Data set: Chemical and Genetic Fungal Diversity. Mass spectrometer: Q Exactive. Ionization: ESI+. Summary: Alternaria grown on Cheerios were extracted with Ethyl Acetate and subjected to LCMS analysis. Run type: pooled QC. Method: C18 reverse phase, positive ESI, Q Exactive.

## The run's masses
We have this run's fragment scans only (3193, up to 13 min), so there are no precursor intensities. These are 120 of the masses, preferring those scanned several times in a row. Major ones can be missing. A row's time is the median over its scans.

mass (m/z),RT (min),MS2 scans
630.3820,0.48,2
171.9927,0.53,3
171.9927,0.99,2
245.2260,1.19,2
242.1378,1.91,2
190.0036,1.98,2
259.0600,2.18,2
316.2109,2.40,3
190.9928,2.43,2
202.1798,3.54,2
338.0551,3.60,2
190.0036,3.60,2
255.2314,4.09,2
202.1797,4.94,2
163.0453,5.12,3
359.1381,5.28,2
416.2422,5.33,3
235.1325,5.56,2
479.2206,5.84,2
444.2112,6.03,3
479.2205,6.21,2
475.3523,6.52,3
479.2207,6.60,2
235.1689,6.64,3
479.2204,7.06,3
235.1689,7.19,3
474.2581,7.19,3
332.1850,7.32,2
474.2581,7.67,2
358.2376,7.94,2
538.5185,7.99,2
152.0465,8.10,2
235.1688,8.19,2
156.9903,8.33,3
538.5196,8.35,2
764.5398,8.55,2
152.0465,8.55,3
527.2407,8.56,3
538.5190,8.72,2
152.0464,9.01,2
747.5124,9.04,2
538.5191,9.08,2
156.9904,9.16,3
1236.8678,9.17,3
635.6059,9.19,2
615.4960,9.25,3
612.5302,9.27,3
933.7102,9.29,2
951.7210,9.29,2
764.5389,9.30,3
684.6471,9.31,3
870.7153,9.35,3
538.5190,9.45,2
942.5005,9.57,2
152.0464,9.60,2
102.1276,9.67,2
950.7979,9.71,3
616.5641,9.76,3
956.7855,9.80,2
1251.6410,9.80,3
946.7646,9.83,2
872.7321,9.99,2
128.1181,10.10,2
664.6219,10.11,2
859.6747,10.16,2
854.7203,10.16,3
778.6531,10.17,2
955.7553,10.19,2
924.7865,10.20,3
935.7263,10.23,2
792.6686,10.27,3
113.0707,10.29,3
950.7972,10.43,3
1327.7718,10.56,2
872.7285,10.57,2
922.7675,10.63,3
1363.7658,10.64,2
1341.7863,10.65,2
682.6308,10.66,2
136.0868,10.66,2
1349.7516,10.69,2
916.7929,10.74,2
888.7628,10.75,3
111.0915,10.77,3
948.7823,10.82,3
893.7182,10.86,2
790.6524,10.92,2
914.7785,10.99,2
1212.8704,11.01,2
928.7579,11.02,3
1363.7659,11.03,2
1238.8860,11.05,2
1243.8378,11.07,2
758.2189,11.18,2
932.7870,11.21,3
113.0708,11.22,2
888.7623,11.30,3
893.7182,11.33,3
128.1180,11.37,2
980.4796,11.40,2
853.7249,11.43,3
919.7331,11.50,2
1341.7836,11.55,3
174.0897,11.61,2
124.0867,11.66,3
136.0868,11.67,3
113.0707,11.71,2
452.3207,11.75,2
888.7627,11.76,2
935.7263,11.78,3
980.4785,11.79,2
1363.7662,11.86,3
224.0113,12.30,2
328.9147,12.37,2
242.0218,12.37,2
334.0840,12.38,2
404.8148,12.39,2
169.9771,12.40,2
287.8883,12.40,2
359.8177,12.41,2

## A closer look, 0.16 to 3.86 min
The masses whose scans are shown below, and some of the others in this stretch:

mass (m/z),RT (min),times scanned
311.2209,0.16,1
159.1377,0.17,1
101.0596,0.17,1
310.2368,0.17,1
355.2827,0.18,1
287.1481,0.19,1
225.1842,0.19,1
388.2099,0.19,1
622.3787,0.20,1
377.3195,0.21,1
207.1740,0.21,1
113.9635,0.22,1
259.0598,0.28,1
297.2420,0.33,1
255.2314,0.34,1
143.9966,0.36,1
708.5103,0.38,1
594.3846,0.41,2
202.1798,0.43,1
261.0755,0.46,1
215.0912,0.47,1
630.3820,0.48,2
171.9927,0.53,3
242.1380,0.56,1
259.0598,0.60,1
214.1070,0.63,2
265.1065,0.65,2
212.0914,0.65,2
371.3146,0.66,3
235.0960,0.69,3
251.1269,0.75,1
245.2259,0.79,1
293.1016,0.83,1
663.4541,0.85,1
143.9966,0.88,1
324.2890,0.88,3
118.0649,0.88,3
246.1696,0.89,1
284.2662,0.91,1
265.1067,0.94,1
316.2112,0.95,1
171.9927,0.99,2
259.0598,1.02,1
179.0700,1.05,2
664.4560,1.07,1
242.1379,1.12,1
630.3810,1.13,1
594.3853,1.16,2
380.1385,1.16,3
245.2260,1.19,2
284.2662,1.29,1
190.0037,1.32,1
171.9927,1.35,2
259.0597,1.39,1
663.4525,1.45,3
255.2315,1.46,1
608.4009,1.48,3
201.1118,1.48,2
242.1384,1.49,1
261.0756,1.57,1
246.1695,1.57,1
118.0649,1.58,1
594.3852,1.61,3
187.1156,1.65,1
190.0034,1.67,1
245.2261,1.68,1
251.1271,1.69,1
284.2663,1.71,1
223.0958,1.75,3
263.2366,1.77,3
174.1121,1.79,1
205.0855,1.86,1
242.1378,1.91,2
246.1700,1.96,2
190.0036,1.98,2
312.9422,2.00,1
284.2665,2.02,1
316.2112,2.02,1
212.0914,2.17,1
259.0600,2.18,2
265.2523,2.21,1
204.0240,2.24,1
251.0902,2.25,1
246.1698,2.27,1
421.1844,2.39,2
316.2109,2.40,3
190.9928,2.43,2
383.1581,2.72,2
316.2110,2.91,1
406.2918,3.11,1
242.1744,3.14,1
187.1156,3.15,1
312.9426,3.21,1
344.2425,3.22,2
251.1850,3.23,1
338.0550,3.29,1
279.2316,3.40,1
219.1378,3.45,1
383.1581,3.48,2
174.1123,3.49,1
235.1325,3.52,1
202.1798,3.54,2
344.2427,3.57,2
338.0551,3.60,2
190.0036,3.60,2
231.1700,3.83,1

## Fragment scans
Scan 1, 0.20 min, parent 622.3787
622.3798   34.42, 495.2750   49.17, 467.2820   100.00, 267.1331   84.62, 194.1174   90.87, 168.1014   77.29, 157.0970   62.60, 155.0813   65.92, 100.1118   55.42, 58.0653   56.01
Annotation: Likely formula C31H51N5O8 ([M+H]+, ion C31H52N5O8+). (p = 0.99).
Annotated peaks: 622.3798 C31H52N5O8+ (precursor); 267.1331 C13H19N2O4+; 194.1174 C11H16NO2+; 168.1014 C9H14NO2+; 157.0970 C7H13N2O2+; 155.0813 C7H11N2O2+; 100.1118 C6H14N+; 58.0653 C3H8N+

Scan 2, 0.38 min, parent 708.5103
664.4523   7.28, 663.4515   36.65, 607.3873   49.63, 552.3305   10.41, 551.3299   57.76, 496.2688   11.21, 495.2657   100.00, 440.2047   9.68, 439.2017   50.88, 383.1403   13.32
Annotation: Mass differences fit C2H7N to 663.4515. No confident formula. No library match.

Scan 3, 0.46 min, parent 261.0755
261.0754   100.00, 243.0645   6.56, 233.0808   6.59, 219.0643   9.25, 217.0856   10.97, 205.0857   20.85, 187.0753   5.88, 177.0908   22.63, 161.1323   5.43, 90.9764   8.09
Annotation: Likely formula C14H12O5 ([M+H]+, ion C14H13O5+). (p = 0.71).
Annotated peaks: 261.0754 C14H13O5+ (precursor); 243.0645 C14H11O4+ (loss of H2O); 233.0808 C13H13O4+ (loss of CO); 219.0643 C12H11O4+ (loss of C2H2O); 217.0856 C13H13O3+ (loss of CO2); 205.0857 C12H13O3+ (loss of C2O2); 187.0753 C12H11O2+ (loss of C2H2O3); 177.0908 C11H13O2+ (loss of C3O3)
Ranked candidates for C14H12O5 [M+H]+: COc1cc(O)c2c(=O)oc3c(c2c1)C(=O)CC3C 0.06; 1-deoxyrubralactone, COc1cc(O)c2c(=O)oc3c(c2c1)C(C)CC3=O 0.06; 6-hydroxy-2,3,8-trimethyl-4-oxochromene-5,7-dicarbaldehyde, Cc1oc2c(C)c(C=O)c(O)c(C=O)c2c(=O)c1C 0.04; something else 0.84

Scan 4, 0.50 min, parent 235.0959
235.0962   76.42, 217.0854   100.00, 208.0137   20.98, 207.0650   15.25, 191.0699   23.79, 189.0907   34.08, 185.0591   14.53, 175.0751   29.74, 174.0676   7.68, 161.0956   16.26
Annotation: Likely formula C13H14O4 ([M+H]+, ion C13H15O4+). (p = 0.82).
Annotated peaks: 235.0962 C13H15O4+ (precursor); 217.0854 C13H13O3+ (loss of H2O); 207.0650 C11H11O4+ (loss of C2H4); 191.0699 C11H11O3+ (loss of C2H4O); 189.0907 C12H13O2+ (loss of CH2O2); 185.0591 C12H9O2+; 175.0751 C11H11O2+ (loss of C2H4O2); 161.0956 C11H13O+ (loss of C2H2O3)

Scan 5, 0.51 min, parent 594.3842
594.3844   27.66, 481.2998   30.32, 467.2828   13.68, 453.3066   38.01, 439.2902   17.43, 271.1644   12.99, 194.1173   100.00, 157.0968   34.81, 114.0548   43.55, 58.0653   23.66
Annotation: Tentative: Destruxin B (C30H51N5O7, [M+H]+), CCC(C)C1NC(=O)C2CCCN2C(=O)C(CC(C)C)OC(=O)CCNC(=O)C(C)N(C)C(=O)C(C(C)C)N(C)C1=O, or a close isomer.
Annotated peaks: 594.3844 C30H52N5O7+ (precursor); 481.2998 C24H41N4O6+; 453.3066 C23H41N4O5+; 271.1644 C13H23N2O4+; 194.1173 C11H16NO2+; 157.0968 C7H13N2O2+; 114.0548 C5H8NO2+; 58.0653 C3H8N+

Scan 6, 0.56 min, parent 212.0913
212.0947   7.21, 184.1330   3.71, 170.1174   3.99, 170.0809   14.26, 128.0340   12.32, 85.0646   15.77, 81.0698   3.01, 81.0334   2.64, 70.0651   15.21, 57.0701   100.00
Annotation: Composition C10H14NO4+; not identified further. (p = 1.00).
Annotated peaks: 170.0809 C8H12NO3+ (loss of C2H2O); 128.0340 C5H6NO3+ (loss of C5H8O); 85.0646 C5H9O+; 70.0651 C4H8N+; 57.0701 C4H9+

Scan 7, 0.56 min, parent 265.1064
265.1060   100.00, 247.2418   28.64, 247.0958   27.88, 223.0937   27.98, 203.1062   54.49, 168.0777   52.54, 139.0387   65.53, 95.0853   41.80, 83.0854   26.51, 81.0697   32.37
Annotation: Composition C14H17O5+; not identified further. (p = 0.98).
Annotated peaks: 265.1060 C14H17O5+ (precursor); 247.0958 C14H15O4+ (loss of H2O); 203.1062 C13H15O2+ (loss of CH2O3); 168.0777 C9H12O3+•; 139.0387 C7H7O3+; 95.0853 C7H11+; 83.0854 C6H11+; 81.0697 C6H9+

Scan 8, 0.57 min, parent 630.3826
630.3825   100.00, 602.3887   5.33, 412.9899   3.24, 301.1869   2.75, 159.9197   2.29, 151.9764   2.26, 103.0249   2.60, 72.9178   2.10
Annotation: Likely formula C31H53N5O7 ([M+Na]+, ion C31H53N5NaO7+). Another ion of the same compound would help confirm this. (p = 0.93).
Annotated peaks: 630.3825 C31H53N5NaO7+ (precursor); 602.3887 C30H53N5NaO6+ (loss of CO); 301.1869 C13H25N4O4+

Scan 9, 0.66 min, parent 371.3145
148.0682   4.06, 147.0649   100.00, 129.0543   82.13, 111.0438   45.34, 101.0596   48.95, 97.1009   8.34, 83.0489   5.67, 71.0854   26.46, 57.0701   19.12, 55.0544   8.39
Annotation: Di(2-ethylhexyl) adipate, C22H42O4, [M+H]+, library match (level 2). SMILES CCCCC(CC)COC(=O)CCCCC(=O)OCC(CC)CCCC.
Annotated peaks: 147.0649 C6H11O4+; 129.0543 C6H9O3+; 111.0438 C6H7O2+; 101.0596 C5H9O2+; 71.0854 C5H11+; 57.0701 C4H9+; 55.0544 C4H7+

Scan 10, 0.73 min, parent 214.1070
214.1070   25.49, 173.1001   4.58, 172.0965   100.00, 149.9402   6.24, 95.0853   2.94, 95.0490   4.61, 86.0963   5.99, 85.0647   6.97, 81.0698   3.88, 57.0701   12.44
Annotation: Composition C10H16NO4+; not identified further. (p = 1.00).
Annotated peaks: 214.1070 C10H16NO4+ (precursor); 172.0965 C8H14NO3+ (loss of C2H2O); 95.0490 C6H7O+; 86.0963 C5H12N+; 85.0647 C5H9O+; 57.0701 C4H9+

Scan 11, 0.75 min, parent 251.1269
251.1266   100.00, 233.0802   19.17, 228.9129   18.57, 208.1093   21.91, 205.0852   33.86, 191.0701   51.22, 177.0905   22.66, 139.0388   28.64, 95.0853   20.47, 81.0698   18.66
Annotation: Composition C14H19O4+; not identified further. (p = 0.99).
Annotated peaks: 251.1266 C14H19O4+ (precursor); 208.1093 C12H16O3+•; 205.0852 C12H13O3+ (loss of C2H6O); 191.0701 C11H11O3+ (loss of C3H8O); 177.0905 C11H13O2+ (loss of C3H6O2); 139.0388 C7H7O3+; 95.0853 C7H11+; 81.0698 C6H9+

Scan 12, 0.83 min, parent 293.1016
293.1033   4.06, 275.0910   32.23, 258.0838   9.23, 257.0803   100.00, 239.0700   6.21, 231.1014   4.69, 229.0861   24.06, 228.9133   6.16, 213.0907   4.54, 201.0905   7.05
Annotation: C15H16O6, [M+H]+: Altenuene or an isomer (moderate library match). COc1cc(O)c2c(c1)C1=CC(O)C(O)CC1(C)OC2=O.
Annotated peaks: 293.1033 C15H17O6+ (precursor); 275.0910 C15H15O5+ (loss of H2O); 257.0803 C15H13O4+ (loss of 2 H2O); 239.0700 C15H11O3+ (loss of 3 H2O); 231.1014 C14H15O3+ (loss of CH2O3); 229.0861 C14H13O3+ (loss of CH2O2 + H2O); 213.0907 C14H13O2+ (loss of CH4O4); 201.0905 C13H13O2+ (loss of C2H4O4)

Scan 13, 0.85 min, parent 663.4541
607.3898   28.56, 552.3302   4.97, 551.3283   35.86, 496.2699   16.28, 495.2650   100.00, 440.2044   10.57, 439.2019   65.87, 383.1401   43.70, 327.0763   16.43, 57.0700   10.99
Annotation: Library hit: Tris(2,4-di-tert-butylphenyl)phosphate; C42H63O4P; [M+H]+; CC(C)(C)c1ccc(OP(=O)(Oc2ccc(C(C)(C)C)cc2C(C)(C)C)Oc2ccc(C(C)(C)C)cc2C(C)(C)C)c(C(C)(C)C)c1.
Annotated peaks: 607.3898 C38H56O4P+ (loss of C4H8); 551.3283 C34H48O4P+; 495.2650 C30H40O4P+; 439.2019 C26H32O4P+; 383.1401 C22H24O4P+; 327.0763 C18H16O4P+

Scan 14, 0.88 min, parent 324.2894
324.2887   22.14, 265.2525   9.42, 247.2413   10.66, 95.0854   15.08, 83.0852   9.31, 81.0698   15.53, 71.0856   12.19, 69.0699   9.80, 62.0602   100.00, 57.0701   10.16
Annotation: NAE 18:2, C20H37NO2, [M+H]+; N-acylethanolamine by its class-specific fragments.
Annotated peaks: 324.2887 C20H38NO2+ (precursor); 265.2525 C18H33O+ (loss of C2H5NO); 247.2413 C18H31+ (loss of C2H7NO2); 95.0854 C7H11+; 83.0852 C6H11+; 81.0698 C6H9+; 71.0856 C5H11+; 69.0699 C5H9+; 62.0602 C2H8NO+; 57.0701 C4H9+

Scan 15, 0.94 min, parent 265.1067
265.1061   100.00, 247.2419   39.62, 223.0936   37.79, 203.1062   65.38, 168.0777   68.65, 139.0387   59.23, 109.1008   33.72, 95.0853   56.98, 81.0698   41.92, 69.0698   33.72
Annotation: Composition C14H17O5+; not identified further. (p = 0.99).
Annotated peaks: 265.1061 C14H17O5+ (precursor); 203.1062 C13H15O2+ (loss of CH2O3); 168.0777 C9H12O3+•; 139.0387 C7H7O3+; 109.1008 C8H13+; 95.0853 C7H11+; 81.0698 C6H9+; 69.0698 C5H9+

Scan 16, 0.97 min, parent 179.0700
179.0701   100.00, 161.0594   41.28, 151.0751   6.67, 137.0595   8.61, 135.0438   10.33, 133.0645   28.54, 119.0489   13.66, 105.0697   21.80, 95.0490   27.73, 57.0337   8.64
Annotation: Composition C10H11O3+; not identified further. (p = 1.00).
Annotated peaks: 179.0701 C10H11O3+ (precursor); 161.0594 C10H9O2+ (loss of H2O); 151.0751 C9H11O2+ (loss of CO); 137.0595 C8H9O2+ (loss of C2H2O); 135.0438 C8H7O2+ (loss of C2H4O); 133.0645 C9H9O+ (loss of CH2O2); 119.0489 C8H7O+ (loss of C2H4O2); 105.0697 C8H9+ (loss of C2H2O3); 95.0490 C6H7O+ (loss of C4H4O2); 57.0337 C3H5O+

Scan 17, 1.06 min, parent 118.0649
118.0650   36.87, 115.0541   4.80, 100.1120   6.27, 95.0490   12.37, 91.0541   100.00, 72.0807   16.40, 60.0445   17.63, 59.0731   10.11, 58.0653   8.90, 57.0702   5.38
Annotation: Composition C8H8N+; not identified further. (p = 1.00).
Annotated peaks: 118.0650 C8H8N+ (precursor); 91.0541 C7H7+ (loss of HCN)

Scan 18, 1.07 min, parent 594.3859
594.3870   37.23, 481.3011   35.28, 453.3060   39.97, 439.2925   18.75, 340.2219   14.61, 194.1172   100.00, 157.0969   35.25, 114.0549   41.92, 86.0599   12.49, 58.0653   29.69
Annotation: [M+H]+ of C30H51N5O7. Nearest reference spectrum Destruxin B, C1(CC(C)C)OC(=O)CCNC(=O)C(C)N(C)C(=O)C(C(C)C)N(C)C(=O)C(C(C)CC)NC(=O)C2CCCN2C1=O; the fit is partial, so an isomer is as likely.
Annotated peaks: 594.3870 C30H52N5O7+ (precursor); 481.3011 C24H41N4O6+; 453.3060 C23H41N4O5+; 340.2219 C17H30N3O4+; 194.1172 C11H16NO2+; 157.0969 C7H13N2O2+; 114.0549 C5H8NO2+; 86.0599 C4H8NO+; 58.0653 C3H8N+

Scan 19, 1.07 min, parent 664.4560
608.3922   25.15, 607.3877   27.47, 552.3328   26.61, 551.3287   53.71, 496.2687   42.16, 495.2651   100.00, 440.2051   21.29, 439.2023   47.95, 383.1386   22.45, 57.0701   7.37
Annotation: Mass differences fit C4H8 to 608.3922. Low-mass fragments fit 57.0701 C4H9+. No confident formula. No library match.

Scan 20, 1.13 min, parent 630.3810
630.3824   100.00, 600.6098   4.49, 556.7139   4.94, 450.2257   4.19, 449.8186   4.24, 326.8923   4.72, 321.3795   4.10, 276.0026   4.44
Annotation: Composition C31H53N5NaO7+; not identified further. Another ion of the same compound would help confirm this.

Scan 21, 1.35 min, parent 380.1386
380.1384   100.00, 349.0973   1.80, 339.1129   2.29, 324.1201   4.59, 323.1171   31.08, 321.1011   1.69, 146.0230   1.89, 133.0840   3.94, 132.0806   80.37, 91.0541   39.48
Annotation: Putatively Benzomalvin B (C24H17N3O2, [M+H]+): CN1C(=O)c2ccccc2-n2c(nc3ccccc3c2=O)C1=Cc1ccccc1.
Annotated peaks: 380.1384 C24H18N3O2+ (precursor); 349.0973 C23H13N2O2+ (loss of CH5N); 339.1129 C22H15N2O2+ (loss of C2H3N); 323.1171 C22H15N2O+ (loss of C2H3NO); 321.1011 C22H13N2O+ (loss of C2H5NO); 132.0806 C9H10N+; 91.0541 C7H7+ benzyl/tropylium

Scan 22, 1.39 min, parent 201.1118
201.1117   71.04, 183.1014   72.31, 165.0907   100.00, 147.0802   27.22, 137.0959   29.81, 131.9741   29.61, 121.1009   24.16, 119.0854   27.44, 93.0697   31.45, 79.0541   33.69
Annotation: Composition C10H17O4+; not identified further. (p = 1.00).
Annotated peaks: 201.1117 C10H17O4+ (precursor); 183.1014 C10H15O3+ (loss of H2O); 165.0907 C10H13O2+ (loss of 2 H2O); 147.0802 C10H11O+ (loss of 3 H2O); 137.0959 C9H13O+ (loss of CH2O2 + H2O); 121.1009 C9H13+ (loss of CH4O4); 119.0854 C9H11+; 93.0697 C7H9+; 79.0541 C6H7+

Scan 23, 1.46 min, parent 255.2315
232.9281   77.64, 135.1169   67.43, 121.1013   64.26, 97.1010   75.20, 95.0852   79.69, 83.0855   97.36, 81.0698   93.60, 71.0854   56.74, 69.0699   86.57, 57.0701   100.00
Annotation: Composition C16H31O2+; not identified further. (p = 1.00).
Annotated peaks: 135.1169 C10H15+; 121.1013 C9H13+; 97.1010 C7H13+; 95.0852 C7H11+; 83.0855 C6H11+; 81.0698 C6H9+; 71.0854 C5H11+; 69.0699 C5H9+; 57.0701 C4H9+

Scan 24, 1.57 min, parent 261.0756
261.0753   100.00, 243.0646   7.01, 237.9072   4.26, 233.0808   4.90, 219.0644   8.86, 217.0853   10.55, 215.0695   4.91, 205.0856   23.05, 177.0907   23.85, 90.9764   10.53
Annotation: Likely formula C14H12O5 ([M+H]+, ion C14H13O5+). (p = 0.71).
Annotated peaks: 261.0753 C14H13O5+ (precursor); 243.0646 C14H11O4+ (loss of H2O); 233.0808 C13H13O4+ (loss of CO); 219.0644 C12H11O4+ (loss of C2H2O); 217.0853 C13H13O3+ (loss of CO2); 215.0695 C13H11O3+ (loss of CH2O2); 205.0856 C12H13O3+ (loss of C2O2); 177.0907 C11H13O2+ (loss of C3O3)
Ranked candidates for C14H12O5 [M+H]+: COc1cc(O)c2c(=O)oc3c(c2c1)C(=O)CC3C 0.06; 1-deoxyrubralactone, COc1cc(O)c2c(=O)oc3c(c2c1)C(C)CC3=O 0.06; 6-hydroxy-2,3,8-trimethyl-4-oxochromene-5,7-dicarbaldehyde, Cc1oc2c(C)c(C=O)c(O)c(C=O)c2c(=O)c1C 0.04; something else 0.84

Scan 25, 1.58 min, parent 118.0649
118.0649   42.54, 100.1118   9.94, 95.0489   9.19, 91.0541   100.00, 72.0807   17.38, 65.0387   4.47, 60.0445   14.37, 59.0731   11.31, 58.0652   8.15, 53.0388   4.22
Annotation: Composition C8H8N+; not identified further. (p = 1.00).
Annotated peaks: 118.0649 C8H8N+ (precursor); 91.0541 C7H7+ (loss of HCN); 65.0387 C5H5+ (loss of C3H3N); 53.0388 C4H5+ (loss of C4H3N)

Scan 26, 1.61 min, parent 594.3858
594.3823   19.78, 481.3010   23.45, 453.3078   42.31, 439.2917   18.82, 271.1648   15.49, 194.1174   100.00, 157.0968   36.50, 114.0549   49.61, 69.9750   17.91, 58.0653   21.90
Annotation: Likely formula C30H51N5O7 ([M+H]+, ion C30H52N5O7+). (p = 0.99).
Annotated peaks: 594.3823 C30H52N5O7+ (precursor); 481.3010 C24H41N4O6+; 439.2917 C22H39N4O5+; 271.1648 C13H23N2O4+; 194.1174 C11H16NO2+; 157.0968 C7H13N2O2+; 114.0549 C5H8NO2+; 58.0653 C3H8N+

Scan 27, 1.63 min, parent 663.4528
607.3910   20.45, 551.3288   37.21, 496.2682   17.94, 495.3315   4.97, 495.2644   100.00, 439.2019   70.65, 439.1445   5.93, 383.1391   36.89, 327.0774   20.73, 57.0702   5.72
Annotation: Likely Tris(2,4-di-tert-butylphenyl)phosphate, CC(C)(C)c1ccc(OP(=O)(Oc2ccc(C(C)(C)C)cc2C(C)(C)C)Oc2ccc(C(C)(C)C)cc2C(C)(C)C)c(C(C)(C)C)c1 or a close isomer (C42H63O4P, [M+H]+). (p = 0.73).
Annotated peaks: 607.3910 C38H56O4P+ (loss of C4H8); 551.3288 C34H48O4P+; 495.2644 C30H40O4P+; 439.2019 C26H32O4P+; 383.1391 C22H24O4P+; 327.0774 C18H16O4P+; 57.0702 C4H9+
Ranked candidates for C42H63O4P [M+H]+: Tris(2,4-di-tert-butylphenyl)phosphate, CC(C)(C)c1ccc(OP(=O)(Oc2ccc(C(C)(C)C)cc2C(C)(C)C)Oc2ccc(C(C)(C)C)cc2C(C)(C)C)c(C(C)(C)C)c1 0.40; something else 0.60

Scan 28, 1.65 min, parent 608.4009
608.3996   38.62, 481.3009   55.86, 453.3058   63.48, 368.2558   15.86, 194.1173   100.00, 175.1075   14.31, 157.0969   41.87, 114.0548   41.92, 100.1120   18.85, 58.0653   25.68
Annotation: Likely formula C31H53N5O7 ([M+H]+, ion C31H54N5O7+). (p = 1.00). Likely class: Peptidomimetics.
Annotated peaks: 608.3996 C31H54N5O7+ (precursor); 481.3009 C24H41N4O6+; 453.3058 C23H41N4O5+; 194.1173 C11H16NO2+; 175.1075 C7H15N2O3+; 157.0969 C7H13N2O2+; 114.0548 C5H8NO2+; 100.1120 C6H14N+; 58.0653 C3H8N+
Ranked candidates for C31H53N5O7 [M+H]+: CCC(C)C1NC(=O)C2CCCN2C(=O)C(C(C)CC)OC(=O)CCNC(=O)C(C)N(C)C(=O)C(C(C)CC)N(C)C1=O 0.07; CCC(C)C1N=C(O)C2CCCN2C(=O)C(CC(C)C)OC(=O)CCN=C(O)C(C)N(C)C(=O)C(C(C)CC)N(C)C1=O 0.06; something else 0.87

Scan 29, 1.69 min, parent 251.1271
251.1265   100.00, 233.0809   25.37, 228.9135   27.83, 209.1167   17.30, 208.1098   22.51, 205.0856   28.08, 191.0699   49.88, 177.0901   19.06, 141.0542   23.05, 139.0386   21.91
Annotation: Composition C14H19O4+; not identified further. (p = 0.99).
Annotated peaks: 251.1265 C14H19O4+ (precursor); 209.1167 C12H17O3+ (loss of C2H2O); 208.1098 C12H16O3+•; 205.0856 C12H13O3+ (loss of C2H6O); 191.0699 C11H11O3+ (loss of C3H8O); 177.0901 C11H13O2+ (loss of C3H6O2); 141.0542 C7H9O3+; 139.0386 C7H7O3+

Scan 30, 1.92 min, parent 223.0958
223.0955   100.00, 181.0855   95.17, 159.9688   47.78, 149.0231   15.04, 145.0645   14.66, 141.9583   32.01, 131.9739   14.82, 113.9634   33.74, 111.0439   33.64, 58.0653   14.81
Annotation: Likely formula C12H14O4 ([M+H]+, ion C12H15O4+). (p = 0.95).
Annotated peaks: 223.0955 C12H15O4+ (precursor); 181.0855 C10H13O3+ (loss of C2H2O); 149.0231 C8H5O3+ (loss of C4H10O); 145.0645 C10H9O+ (loss of C2H6O3); 111.0439 C6H7O2+

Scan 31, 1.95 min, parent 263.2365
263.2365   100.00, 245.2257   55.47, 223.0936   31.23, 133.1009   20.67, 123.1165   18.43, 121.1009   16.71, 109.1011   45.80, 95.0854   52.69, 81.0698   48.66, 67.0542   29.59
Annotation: Composition C18H31O+; not identified further. (p = 1.00).
Annotated peaks: 263.2365 C18H31O+ (precursor); 245.2257 C18H29+ (loss of H2O); 133.1009 C10H13+; 123.1165 C9H15+; 121.1009 C9H13+; 109.1011 C8H13+; 95.0854 C7H11+; 81.0698 C6H9+; 67.0542 C5H7+

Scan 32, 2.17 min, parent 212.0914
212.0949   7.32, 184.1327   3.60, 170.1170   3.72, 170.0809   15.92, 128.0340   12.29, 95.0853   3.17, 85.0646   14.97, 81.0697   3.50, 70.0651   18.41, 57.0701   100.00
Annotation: Composition C10H14NO4+; not identified further. (p = 1.00).
Annotated peaks: 170.0809 C8H12NO3+ (loss of C2H2O); 128.0340 C5H6NO3+ (loss of C5H8O); 85.0646 C5H9O+; 70.0651 C4H8N+; 57.0701 C4H9+

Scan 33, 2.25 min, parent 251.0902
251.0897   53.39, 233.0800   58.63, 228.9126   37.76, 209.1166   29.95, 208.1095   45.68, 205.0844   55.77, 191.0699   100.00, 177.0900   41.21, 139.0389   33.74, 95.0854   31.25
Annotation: Composition C13H15O5+; not identified further. (p = 0.99).
Annotated peaks: 251.0897 C13H15O5+ (precursor); 233.0800 C13H13O4+ (loss of H2O); 191.0699 C11H11O3+ (loss of C2H4O2); 177.0900 C11H13O2+ (loss of C2H2O3); 139.0389 C7H7O3+; 95.0854 C7H11+
Ranked candidates for C13H14O5 [M+H]+: Citrinin, CC1=C2C(=COC(C)C2C)C(O)=C(C(=O)O)C1=O 0.10; something else 0.90

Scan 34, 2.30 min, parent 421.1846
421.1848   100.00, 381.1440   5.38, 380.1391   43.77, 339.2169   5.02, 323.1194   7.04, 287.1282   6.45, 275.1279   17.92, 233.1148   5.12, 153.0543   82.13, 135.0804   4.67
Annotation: Likely formula C22H28O8 ([M+H]+, ion C22H29O8+). (p = 0.85).
Annotated peaks: 421.1848 C22H29O8+ (precursor); 287.1282 C17H19O4+; 275.1279 C16H19O4+; 153.0543 C8H9O3+; 135.0804 C9H11O+
Ranked candidates for C22H28O8 [M+H]+: Emerone A, Cc1oc(=O)c2c(c1C)OC1(C)C(O)C(=O)C3(O)C(C)(C)C(=O)CC3(O)C(C)C1C2 0.08; Aspertetranone C, Cc1oc(=O)c2c(c1C)OC1(C)C(C2)C(C)C2(O)CC(=O)C(C)(C)C(=O)C2(O)C1O 0.08; something else 0.84

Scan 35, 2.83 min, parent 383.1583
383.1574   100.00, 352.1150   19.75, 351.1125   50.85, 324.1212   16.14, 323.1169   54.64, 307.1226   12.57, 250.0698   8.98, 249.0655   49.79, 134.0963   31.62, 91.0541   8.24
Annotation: Low-mass fragments fit 134.0963 C9H12N+, 91.0541 C7H7+. Often a marker: 91.0541 (benzyl or tropylium); isomers are possible. No confident formula. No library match.

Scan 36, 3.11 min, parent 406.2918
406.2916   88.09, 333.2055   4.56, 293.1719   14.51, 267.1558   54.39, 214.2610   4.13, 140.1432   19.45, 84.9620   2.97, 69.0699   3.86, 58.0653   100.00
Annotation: Low-mass fragments fit 140.1432 C9H18N+, 58.0653 C3H8N+. Formula candidates: C22H41NNaO4+, score 0.08. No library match.

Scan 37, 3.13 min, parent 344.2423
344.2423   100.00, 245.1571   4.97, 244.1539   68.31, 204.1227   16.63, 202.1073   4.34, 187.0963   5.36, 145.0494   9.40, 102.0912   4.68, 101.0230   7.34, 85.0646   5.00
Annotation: Composition C18H34NO5+; not identified further. (p = 1.00). Likely class: Fatty Acyls.
Annotated peaks: 344.2423 C18H34NO5+ (precursor); 244.1539 C12H22NO4+; 204.1227 C9H18NO4+; 202.1073 C9H16NO4+; 187.0963 C9H15O4+; 145.0494 C6H9O4+; 102.0912 C5H12NO+; 101.0230 C4H5O3+; 85.0646 C5H9O+

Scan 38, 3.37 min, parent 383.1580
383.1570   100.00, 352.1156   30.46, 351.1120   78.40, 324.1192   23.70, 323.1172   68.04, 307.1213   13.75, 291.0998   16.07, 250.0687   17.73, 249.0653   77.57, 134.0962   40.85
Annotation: Low-mass fragments fit 134.0962 C9H12N+. No confident formula. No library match.

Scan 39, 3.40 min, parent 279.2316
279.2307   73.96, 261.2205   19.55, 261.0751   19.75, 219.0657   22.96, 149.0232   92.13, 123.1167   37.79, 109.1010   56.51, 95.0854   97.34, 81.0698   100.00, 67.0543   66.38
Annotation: Composition C18H31O2+; not identified further. Possibly formed in the source. (p = 1.00).
Annotated peaks: 279.2307 C18H31O2+ (precursor); 261.2205 C18H29O+ (loss of H2O); 123.1167 C9H15+; 109.1010 C8H13+; 95.0854 C7H11+; 81.0698 C6H9+; 67.0543 C5H7+

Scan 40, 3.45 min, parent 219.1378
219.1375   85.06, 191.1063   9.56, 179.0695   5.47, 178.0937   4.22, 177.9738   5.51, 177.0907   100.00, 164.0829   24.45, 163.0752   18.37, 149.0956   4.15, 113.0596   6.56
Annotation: Composition C14H19O2+; not identified further. (p = 0.99).
Annotated peaks: 219.1375 C14H19O2+ (precursor); 191.1063 C12H15O2+ (loss of C2H4); 177.0907 C11H13O2+ (loss of C3H6); 164.0829 C10H12O2+•; 163.0752 C10H11O2+ (loss of C4H8); 149.0956 C10H13O+ (loss of C4H6O); 113.0596 C6H9O2+
Ranked candidates for C14H18O2 [M+H]+: 2,2,7,7-tetramethyl-3,6-dihydrofuro[3,2-g][1]benzofuran, CC1(C)Cc2ccc3c(c2O1)OC(C)(C)C3 0.12; 3,8-dimethyl-2,3,4,7,8,9-hexahydropyrano[2,3-g]chromene, CC1COc2cc3c(cc2C1)OCC(C)C3 0.05; 2,2-dimethyl-7-(2-methylprop-2-enoxy)-3H-1-benzofuran, C=C(C)COc1cccc2c1OC(C)(C)C2 0.04; something else 0.79

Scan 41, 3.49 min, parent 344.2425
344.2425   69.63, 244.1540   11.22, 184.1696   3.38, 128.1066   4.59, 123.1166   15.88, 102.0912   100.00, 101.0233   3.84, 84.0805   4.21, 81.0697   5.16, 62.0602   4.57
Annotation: Likely formula C18H33NO5 ([M+H]+, ion C18H34NO5+). (p = 0.98).
Annotated peaks: 344.2425 C18H34NO5+ (precursor); 244.1540 C12H22NO4+; 128.1066 C7H14NO+; 123.1166 C9H15+; 102.0912 C5H12NO+; 84.0805 C5H10N+; 81.0697 C6H9+; 62.0602 C2H8NO+
Ranked candidates for C18H33NO5 [M+H]+: CCCOC(=O)CCC(=O)OC1CC(C)(C)N(CCO)C(C)(C)C1 (in silico) 0.07; CC(C)OC(=O)CCC(=O)OC1CC(C)(C)N(CCO)C(C)(C)C1 (in silico) 0.04; something else 0.89

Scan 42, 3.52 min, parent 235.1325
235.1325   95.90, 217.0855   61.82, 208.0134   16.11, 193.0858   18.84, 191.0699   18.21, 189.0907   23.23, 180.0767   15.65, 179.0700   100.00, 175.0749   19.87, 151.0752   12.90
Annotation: Composition C14H19O3+; not identified further. (p = 1.00).
Annotated peaks: 235.1325 C14H19O3+ (precursor); 193.0858 C11H13O3+ (loss of C3H6); 191.0699 C11H11O3+ (loss of C3H8); 189.0907 C12H13O2+ (loss of C2H6O); 179.0700 C10H11O3+ (loss of C4H8); 175.0749 C11H11O2+ (loss of C3H8O); 151.0752 C9H11O2+ (loss of C5H8O)

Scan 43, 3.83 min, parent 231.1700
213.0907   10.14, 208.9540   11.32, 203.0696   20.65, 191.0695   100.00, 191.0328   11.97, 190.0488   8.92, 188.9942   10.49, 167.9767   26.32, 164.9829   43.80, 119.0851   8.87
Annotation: No confident formula. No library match.

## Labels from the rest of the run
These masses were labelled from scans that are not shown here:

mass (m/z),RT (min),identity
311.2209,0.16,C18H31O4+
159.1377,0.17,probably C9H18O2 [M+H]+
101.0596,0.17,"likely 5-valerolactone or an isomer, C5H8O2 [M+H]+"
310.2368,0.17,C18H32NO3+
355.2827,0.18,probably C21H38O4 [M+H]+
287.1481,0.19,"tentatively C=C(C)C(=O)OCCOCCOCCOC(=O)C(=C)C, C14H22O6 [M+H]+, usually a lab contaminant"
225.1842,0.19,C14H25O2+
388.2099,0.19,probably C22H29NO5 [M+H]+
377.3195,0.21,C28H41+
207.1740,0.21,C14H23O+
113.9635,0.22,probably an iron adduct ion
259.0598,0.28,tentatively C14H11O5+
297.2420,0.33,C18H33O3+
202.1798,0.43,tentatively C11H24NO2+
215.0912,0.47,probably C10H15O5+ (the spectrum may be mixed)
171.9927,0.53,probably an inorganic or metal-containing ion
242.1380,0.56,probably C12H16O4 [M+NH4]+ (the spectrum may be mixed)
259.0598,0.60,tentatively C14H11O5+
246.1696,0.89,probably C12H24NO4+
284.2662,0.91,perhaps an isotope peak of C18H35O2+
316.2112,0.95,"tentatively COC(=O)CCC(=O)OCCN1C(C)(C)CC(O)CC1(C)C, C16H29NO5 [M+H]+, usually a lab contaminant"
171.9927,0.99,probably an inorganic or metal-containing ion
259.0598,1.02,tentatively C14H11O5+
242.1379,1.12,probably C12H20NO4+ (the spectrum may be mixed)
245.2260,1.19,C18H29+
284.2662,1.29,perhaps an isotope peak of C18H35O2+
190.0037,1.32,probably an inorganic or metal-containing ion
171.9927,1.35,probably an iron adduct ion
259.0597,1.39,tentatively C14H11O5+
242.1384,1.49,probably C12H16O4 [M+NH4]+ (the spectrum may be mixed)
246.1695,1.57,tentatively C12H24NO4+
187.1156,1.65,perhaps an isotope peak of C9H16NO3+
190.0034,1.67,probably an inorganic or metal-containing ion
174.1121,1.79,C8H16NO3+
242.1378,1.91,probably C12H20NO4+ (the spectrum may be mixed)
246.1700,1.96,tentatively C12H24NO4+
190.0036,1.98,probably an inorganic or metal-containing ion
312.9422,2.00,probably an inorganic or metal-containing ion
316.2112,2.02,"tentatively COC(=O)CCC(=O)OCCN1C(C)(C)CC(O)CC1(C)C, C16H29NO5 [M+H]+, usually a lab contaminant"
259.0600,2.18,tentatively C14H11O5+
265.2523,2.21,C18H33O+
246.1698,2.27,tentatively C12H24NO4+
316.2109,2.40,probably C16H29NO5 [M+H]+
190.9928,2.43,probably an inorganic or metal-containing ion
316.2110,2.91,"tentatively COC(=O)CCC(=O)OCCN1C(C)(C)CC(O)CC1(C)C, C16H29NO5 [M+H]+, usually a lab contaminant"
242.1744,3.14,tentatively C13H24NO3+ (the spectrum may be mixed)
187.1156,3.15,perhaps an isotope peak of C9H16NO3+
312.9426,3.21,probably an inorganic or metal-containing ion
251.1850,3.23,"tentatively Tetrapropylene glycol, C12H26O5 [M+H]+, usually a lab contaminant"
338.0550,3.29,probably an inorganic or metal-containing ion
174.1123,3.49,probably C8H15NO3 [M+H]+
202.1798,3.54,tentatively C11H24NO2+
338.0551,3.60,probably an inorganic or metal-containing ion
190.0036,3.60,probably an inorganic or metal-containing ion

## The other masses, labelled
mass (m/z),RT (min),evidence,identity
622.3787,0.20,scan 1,probably C31H51N5O8 [M+H]+
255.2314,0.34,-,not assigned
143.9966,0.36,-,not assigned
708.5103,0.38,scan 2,not assigned
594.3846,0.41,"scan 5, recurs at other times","tentatively Destruxin B or an isomer, C30H51N5O7 [M+H]+ (perhaps background, or a peak's tail)"
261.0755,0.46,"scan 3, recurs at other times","probably C14H12O5 [M+H]+ (perhaps background, or a peak's tail)"
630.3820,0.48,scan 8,probably C31H53N5O7 [M+Na]+
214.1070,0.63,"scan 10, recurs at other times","C10H16NO4+ (perhaps background, or a peak's tail)"
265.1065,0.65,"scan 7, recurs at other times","C14H17O5+ (perhaps background, or a peak's tail)"
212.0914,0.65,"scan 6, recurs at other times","C10H14NO4+ (perhaps background, or a peak's tail)"
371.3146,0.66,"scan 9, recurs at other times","putatively Di(2-ethylhexyl) adipate, C22H42O4 [M+H]+, usually a lab contaminant (perhaps background, or a peak's tail)"
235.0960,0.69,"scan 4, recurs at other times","probably C13H14O4 [M+H]+ (perhaps background, or a peak's tail)"
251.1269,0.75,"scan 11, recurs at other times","C14H19O4+ (perhaps background, or a peak's tail)"
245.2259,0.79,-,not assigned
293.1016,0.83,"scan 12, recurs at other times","tentatively Altenuene or an isomer, C15H16O6 [M+H]+ (perhaps background, or a peak's tail)"
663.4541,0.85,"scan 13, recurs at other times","putatively Tris(2,4-di-tert-butylphenyl)phosphate, C42H63O4P [M+H]+, usually a lab contaminant (perhaps background, or a peak's tail)"
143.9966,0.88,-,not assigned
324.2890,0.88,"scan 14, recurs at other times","NAE 18:2, C20H37NO2 [M+H]+ (perhaps background, or a peak's tail)"
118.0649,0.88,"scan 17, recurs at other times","C8H8N+ (perhaps background, or a peak's tail)"
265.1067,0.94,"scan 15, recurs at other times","C14H17O5+ (perhaps background, or a peak's tail)"
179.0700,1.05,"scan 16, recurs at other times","C10H11O3+ (perhaps background, or a peak's tail)"
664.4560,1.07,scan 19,not assigned
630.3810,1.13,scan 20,probably C31H53N5NaO7+
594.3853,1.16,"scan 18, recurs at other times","tentatively Destruxin B or an isomer, C30H51N5O7 [M+H]+ (perhaps background, or a peak's tail)"
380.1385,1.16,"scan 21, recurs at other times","putatively Benzomalvin B, C24H17N3O2 [M+H]+ (perhaps background, or a peak's tail)"
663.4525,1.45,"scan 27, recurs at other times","likely Tris(2,4-di-tert-butylphenyl)phosphate or an isomer, C42H63O4P [M+H]+, usually a lab contaminant (perhaps background, or a peak's tail)"
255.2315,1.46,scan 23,C16H31O2+
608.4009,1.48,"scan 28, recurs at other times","probably C31H53N5O7 [M+H]+ (perhaps background, or a peak's tail)"
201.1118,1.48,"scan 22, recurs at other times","C10H17O4+ (perhaps background, or a peak's tail)"
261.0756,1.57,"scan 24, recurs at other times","probably C14H12O5 [M+H]+ (perhaps background, or a peak's tail)"
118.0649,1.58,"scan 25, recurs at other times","C8H8N+ (perhaps background, or a peak's tail)"
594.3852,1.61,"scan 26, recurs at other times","probably C30H51N5O7 [M+H]+ (perhaps background, or a peak's tail)"
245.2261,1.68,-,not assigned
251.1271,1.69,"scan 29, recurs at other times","C14H19O4+ (perhaps background, or a peak's tail)"
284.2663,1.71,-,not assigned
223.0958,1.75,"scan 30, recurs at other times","probably C12H14O4 [M+H]+ (perhaps background, or a peak's tail)"
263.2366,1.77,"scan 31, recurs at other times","C18H31O+ (perhaps background, or a peak's tail)"
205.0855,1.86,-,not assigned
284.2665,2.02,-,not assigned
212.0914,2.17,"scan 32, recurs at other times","C10H14NO4+ (perhaps background, or a peak's tail)"
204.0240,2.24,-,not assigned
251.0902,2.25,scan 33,C13H15O5+
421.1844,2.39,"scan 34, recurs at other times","probably C22H28O8 [M+H]+ (perhaps background, or a peak's tail)"
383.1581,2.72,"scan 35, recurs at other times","not assigned (perhaps background, or a peak's tail)"
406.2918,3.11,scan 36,not assigned
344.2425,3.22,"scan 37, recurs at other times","C18H34NO5+ (perhaps background, or a peak's tail)"
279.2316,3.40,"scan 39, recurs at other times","C18H31O2+ (perhaps background, or a peak's tail)"
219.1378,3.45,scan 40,C14H19O2+
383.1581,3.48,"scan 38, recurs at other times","not assigned (perhaps background, or a peak's tail)"
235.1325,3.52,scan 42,C14H19O3+
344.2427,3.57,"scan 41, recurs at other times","probably C18H33NO5 [M+H]+ (perhaps background, or a peak's tail)"
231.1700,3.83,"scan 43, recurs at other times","not assigned (perhaps background, or a peak's tail)"